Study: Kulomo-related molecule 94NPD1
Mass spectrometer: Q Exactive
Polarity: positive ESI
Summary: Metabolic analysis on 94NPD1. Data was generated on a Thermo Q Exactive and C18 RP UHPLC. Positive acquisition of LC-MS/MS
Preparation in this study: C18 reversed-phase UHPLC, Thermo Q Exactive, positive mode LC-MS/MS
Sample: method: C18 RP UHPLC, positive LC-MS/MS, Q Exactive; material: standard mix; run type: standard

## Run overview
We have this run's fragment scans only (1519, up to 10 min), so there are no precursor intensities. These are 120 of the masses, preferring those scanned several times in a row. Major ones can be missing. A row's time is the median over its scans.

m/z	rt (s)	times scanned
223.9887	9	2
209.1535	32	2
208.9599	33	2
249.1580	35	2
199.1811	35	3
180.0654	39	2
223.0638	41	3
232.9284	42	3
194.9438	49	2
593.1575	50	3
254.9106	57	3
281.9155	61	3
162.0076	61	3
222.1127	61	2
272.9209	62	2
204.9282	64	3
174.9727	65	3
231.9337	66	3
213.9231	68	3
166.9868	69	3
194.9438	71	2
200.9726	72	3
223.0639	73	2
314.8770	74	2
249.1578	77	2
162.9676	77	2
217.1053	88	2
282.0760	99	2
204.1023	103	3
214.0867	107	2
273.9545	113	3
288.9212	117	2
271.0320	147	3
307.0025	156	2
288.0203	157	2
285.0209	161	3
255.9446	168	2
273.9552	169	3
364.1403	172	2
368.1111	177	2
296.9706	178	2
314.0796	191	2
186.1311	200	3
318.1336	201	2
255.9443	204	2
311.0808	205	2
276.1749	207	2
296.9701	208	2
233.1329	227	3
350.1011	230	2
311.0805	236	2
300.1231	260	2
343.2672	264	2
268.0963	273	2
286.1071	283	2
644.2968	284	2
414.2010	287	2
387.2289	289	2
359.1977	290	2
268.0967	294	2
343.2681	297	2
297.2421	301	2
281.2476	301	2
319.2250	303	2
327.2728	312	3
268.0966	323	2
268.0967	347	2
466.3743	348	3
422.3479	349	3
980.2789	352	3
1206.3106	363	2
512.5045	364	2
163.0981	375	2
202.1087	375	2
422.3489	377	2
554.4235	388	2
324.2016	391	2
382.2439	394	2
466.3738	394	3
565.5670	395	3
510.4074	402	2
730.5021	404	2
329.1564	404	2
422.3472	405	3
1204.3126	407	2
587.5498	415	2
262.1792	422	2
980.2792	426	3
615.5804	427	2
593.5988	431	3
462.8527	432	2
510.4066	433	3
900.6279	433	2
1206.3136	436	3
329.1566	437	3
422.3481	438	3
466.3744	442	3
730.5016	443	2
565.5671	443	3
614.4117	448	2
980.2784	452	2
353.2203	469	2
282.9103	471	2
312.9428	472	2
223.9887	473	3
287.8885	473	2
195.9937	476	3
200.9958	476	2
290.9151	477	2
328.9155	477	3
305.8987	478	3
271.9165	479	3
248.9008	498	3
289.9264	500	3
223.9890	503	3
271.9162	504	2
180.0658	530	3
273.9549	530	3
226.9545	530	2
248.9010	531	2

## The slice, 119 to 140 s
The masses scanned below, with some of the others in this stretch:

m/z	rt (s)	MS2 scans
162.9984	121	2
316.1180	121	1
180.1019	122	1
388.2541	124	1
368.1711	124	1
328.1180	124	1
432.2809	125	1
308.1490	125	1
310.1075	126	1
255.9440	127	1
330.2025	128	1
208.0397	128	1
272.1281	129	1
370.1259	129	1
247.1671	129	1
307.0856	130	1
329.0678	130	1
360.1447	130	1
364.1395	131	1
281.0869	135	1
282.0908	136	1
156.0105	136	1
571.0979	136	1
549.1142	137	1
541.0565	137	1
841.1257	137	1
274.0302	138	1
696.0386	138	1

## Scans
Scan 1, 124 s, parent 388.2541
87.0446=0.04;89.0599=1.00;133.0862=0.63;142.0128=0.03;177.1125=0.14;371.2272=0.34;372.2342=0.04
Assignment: C16H34O9, seen as [M+NH4]+; assigned to Octaethylene glycol, OCCOCCOCCOCCOCCOCCOCCOCCO. Likely class: Organooxygen compounds.
Peaks:
  87.0446: C4H7O2+
  89.0599: C4H9O2+ from *CCOCCO
  133.0862: C6H13O3+ from *CCOCCOCCO
  177.1125: C8H17O4+ from *CCOCCOCCOCCO
  371.2272: C16H35O9+
Ranked candidates for C16H34O9 [M+NH4]+:
  Octaethylene glycol, OCCOCCOCCOCCOCCOCCOCCOCCO 0.91
  not listed 0.09

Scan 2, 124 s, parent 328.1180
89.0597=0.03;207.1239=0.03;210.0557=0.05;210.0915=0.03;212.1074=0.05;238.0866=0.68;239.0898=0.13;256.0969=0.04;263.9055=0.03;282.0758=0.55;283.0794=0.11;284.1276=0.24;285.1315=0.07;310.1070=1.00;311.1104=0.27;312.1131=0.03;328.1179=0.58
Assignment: Ion C18H18NO5+, likely [M+H]+ of C18H17NO5; structure open.
Peaks:
  210.0557: C13H8NO2+
  212.1074: C14H14NO+
  238.0866: C15H12NO2+
  282.0758: C16H12NO4+
  284.1276: C17H18NO3+
  310.1070: C18H16NO4+
  328.1179: precursor

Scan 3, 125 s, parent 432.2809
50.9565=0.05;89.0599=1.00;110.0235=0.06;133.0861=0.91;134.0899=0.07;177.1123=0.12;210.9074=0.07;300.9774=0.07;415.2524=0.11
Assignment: Likely Nonaethylene glycol, OCCOCCOCCOCCOCCOCCOCCOCCOCCO (C18H38O10, [M+NH4]+). Likely class: Organooxygen compounds.
Peaks:
  89.0599: C4H9O2+ from *CCOCCO
  133.0861: C6H13O3+ from *CCOCCOCCO
  177.1123: C8H17O4+ from *CCOCCOCCOCCO
  415.2524: C18H39O10+
Ranked candidates for C18H38O10 [M+NH4]+:
  Nonaethylene glycol, OCCOCCOCCOCCOCCOCCOCCOCCOCCO 0.86
  not listed 0.14

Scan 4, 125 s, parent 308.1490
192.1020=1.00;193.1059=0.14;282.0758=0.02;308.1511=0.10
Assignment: Candidate ion formulas, none certain: C16H22NO5+ 0.59.

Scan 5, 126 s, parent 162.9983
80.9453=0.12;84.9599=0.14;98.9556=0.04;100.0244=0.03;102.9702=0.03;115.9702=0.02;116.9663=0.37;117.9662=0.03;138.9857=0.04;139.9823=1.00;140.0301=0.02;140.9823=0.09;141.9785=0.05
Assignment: Likely inorganic or metal-containing ion.

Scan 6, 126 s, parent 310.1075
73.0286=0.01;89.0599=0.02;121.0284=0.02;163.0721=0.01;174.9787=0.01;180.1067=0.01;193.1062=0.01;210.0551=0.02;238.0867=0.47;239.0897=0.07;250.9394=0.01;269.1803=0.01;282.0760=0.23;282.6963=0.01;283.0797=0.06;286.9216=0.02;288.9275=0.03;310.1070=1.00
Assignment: Appears at about the same time as scan 2, and the two masses fit one molecule, C18H17NO5, as [M+H]+ there and [M+H-H2O]+ here. That would make the ion C18H16NO4+.
Peaks:
  238.0867: C15H12NO2+
  282.0760: C16H12NO4+
  310.1070: precursor

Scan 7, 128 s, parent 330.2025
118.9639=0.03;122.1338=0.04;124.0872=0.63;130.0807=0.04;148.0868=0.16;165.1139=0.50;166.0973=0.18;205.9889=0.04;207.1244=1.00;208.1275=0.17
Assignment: Fragments with one fitting formula: 166.0973 C8H12N3O+.

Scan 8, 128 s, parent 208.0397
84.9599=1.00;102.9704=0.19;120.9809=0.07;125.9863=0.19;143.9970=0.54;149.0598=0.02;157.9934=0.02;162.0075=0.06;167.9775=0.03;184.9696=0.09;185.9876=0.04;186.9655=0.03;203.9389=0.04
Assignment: Reads as calcium adduct ion (CaC7H10N3O2+). A better scan would help confirm this.

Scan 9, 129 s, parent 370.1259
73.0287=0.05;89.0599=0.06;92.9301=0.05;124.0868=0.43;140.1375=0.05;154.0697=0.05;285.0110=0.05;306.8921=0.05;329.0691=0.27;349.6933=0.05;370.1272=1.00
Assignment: Fragments with one fitting formula: 124.0868 C6H10N3+, 89.0599 C4H9O2+, 73.0287 C3H5O2+.

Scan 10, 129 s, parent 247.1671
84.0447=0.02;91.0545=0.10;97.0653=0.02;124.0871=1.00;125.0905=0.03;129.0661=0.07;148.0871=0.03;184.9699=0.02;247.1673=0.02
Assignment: Ion formula probably C12H19N6+. The call may need more than this one scan.
Peaks:
  91.0545: C7H7+
  124.0871: C6H10N3+
  247.1673: precursor

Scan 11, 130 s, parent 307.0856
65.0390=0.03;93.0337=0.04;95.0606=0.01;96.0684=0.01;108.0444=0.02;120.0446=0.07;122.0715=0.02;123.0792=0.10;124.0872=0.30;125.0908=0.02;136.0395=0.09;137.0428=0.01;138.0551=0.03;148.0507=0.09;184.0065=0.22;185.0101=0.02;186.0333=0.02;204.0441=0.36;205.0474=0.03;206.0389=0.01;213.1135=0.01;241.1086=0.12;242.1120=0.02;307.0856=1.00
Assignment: Likely Cc1cc(C)nc(NS(=O)(=O)c2ccc(NC=O)cc2)n1 (C13H14N4O3S, [M+H]+). Likely class: Benzene and substituted derivatives.
Peaks:
  65.0390: C5H5+
  93.0337: C6H5O+
  108.0444: C6H6NO+
  120.0446: C7H6NO+ from *c1ccc(NC=O)cc1
  122.0715: C6H8N3+ from *Nc1nc(C)cc(C)n1
  123.0792: C6H9N3+•
  124.0872: C6H10N3+ from *Nc1nc(C)cc(C)n1
  136.0395: C7H6NO2+
  138.0551: C7H8NO2+
  148.0507: C7H6N3O+
  184.0065: C7H6NO3S+ from *S(=O)(=O)c1ccc(NC=O)cc1
  186.0333: C6H8N3O2S+ from *S(=O)(=O)Nc1nc(C)cc(C)n1
  204.0441: C6H10N3O3S+
  241.1086: C13H13N4O+
  307.0856: precursor
Ranked candidates for C13H14N4O3S [M+H]+:
  Cc1cc(C)nc(NS(=O)(=O)c2ccc(NC=O)cc2)n1 0.73
  not listed 0.27

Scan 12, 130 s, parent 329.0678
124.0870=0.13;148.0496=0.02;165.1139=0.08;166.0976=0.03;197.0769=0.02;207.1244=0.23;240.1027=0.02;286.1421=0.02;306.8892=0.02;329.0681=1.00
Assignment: Appears at about the same time as scan 11, and the two masses fit one molecule, C13H14N4O3S, as [M+H]+ there and [M+Na]+ here. That would make the ion C13H14N4NaO3S+.

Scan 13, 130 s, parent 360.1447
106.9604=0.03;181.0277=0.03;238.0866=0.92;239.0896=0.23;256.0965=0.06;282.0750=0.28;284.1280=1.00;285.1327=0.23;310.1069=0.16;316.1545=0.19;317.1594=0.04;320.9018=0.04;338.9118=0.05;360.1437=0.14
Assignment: Ion C19H22NO6+, likely [M+H]+ of C19H21NO6; structure open.
Peaks:
  238.0866: C15H12NO2+
  256.0965: C15H14NO3+
  282.0750: C16H12NO4+
  284.1280: C17H18NO3+
  310.1069: C18H16NO4+
  316.1545: C18H22NO4+
  360.1437: precursor

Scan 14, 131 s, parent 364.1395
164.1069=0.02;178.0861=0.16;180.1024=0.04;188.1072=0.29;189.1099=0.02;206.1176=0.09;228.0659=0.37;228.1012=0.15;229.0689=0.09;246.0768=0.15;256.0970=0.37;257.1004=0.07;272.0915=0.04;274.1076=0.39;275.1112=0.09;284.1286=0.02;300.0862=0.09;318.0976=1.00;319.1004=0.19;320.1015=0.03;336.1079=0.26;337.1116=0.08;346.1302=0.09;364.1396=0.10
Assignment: Ion C18H22NO7+, likely [M+H]+ of C18H21NO7; structure open.
Peaks:
  178.0861: C10H12NO2+
  188.1072: C12H14NO+
  206.1176: C12H16NO2+
  228.0659: C13H10NO3+
  228.1012: C14H14NO2+
  246.0768: C13H12NO4+
  256.0970: C15H14NO3+
  274.1076: C15H16NO4+
  300.0862: C16H14NO5+
  318.0976: C16H16NO6+
  336.1079: C16H18NO7+
  346.1302: C18H20NO6+
  364.1396: precursor

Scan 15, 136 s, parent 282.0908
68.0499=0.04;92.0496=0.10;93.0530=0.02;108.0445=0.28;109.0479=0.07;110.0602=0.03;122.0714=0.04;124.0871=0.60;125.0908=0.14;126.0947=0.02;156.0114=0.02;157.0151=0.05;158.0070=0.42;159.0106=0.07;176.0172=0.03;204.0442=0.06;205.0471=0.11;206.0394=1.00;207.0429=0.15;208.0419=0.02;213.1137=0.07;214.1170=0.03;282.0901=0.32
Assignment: Candidate ion formulas, none certain: C12H16N3O3S+ 0.53. The first would be C12H15N3O3S as [M+H]+. If C12H16N3O3S+: peaks explained: 206.0394 C9H8N3OS+, 204.0442 C6H10N3O3S+, 124.0871 C6H10N3+, 122.0714 C6H8N3+, 108.0445 C6H6NO+, 92.0496 C6H6N+.

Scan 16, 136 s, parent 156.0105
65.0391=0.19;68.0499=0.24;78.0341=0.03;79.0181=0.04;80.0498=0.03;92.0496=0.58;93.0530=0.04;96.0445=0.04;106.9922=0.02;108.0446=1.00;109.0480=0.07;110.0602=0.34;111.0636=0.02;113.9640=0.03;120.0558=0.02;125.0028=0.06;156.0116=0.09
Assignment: C6H7NO3S, seen as [M+H-H2O]+; assigned to Sulfanilic acid, Nc1ccc(S(=O)(=O)O)cc1. Likely class: Benzene and substituted derivatives.
Peaks:
  65.0391: C5H5+
  68.0499: C4H6N+
  79.0181: C5H3O+
  92.0496: C6H6N+ from *c1ccc(N)cc1
  108.0446: C6H6NO+
  156.0116: precursor
Ranked candidates for C6H7NO3S [M+H-H2O]+:
  Sulfanilic acid, Nc1ccc(S(=O)(=O)O)cc1 0.98
  not listed 0.02

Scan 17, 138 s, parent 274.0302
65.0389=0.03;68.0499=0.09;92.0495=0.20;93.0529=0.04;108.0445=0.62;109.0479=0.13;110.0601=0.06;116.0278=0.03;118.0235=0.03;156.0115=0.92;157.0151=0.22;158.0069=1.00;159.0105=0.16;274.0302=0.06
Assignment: Fragments with one fitting formula: 68.0499 C4H6N+. Candidate ion formulas, none certain: C11H13ClNO3S+ 0.08.

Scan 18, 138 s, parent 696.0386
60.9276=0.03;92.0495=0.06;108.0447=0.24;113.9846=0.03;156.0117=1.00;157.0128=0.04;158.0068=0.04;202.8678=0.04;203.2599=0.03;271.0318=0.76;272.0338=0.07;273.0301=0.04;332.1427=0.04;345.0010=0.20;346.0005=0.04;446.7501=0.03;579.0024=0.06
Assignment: Fragments with one fitting formula: 108.0447 C6H6NO+, 92.0495 C6H6N+.

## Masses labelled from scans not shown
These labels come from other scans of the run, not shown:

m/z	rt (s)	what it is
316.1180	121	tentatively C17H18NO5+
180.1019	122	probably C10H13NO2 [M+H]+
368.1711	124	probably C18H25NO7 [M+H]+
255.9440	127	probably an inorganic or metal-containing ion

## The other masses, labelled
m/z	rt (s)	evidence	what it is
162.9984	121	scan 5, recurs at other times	probably an inorganic or metal-containing ion (perhaps background, or a peak's tail)
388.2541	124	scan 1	Octaethylene glycol, C16H34O9 [M+NH4]+, usually a lab contaminant
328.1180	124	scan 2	probably C18H17NO5 [M+H]+
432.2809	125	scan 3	likely Nonaethylene glycol, C18H38O10 [M+NH4]+, usually a lab contaminant
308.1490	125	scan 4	not assigned
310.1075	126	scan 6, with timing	probably [M+H-H2O]+ of the molecule that gives 328.1180 (C18H17NO5)
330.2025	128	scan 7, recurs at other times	not assigned (perhaps background, or a peak's tail)
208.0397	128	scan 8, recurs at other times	probably a calcium adduct ion (perhaps background, or a peak's tail)
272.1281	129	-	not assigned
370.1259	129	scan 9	not assigned
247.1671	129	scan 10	tentatively C12H19N6+
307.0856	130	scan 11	likely Cc1cc(C)nc(NS(=O)(=O)c2ccc(NC=O)cc2)n1, C13H14N4O3S [M+H]+
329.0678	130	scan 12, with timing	probably [M+Na]+ of the molecule that gives 307.0856 (likely Cc1cc(C)nc(NS(=O)(=O)c2ccc(NC=O)cc2)n1)
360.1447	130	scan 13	probably C19H21NO6 [M+H]+
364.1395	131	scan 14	probably C18H21NO7 [M+H]+
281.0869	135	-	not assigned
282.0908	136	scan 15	not assigned
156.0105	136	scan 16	Sulfanilic acid, C6H7NO3S [M+H-H2O]+, usually a lab contaminant
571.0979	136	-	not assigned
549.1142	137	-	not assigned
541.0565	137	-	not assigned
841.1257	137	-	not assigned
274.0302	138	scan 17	not assigned
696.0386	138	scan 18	not assigned

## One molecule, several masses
- At 124 s, 2 masses probably come from one molecule, C18H17NO5: 328.1180 [M+H]+ and 310.1075 [M+H-H2O]+.
- At 130 s, 2 masses probably come from one molecule, likely Cc1cc(C)nc(NS(=O)(=O)c2ccc(NC=O)cc2)n1 (C13H14N4O3S): 307.0856 [M+H]+ and 329.0678 [M+Na]+.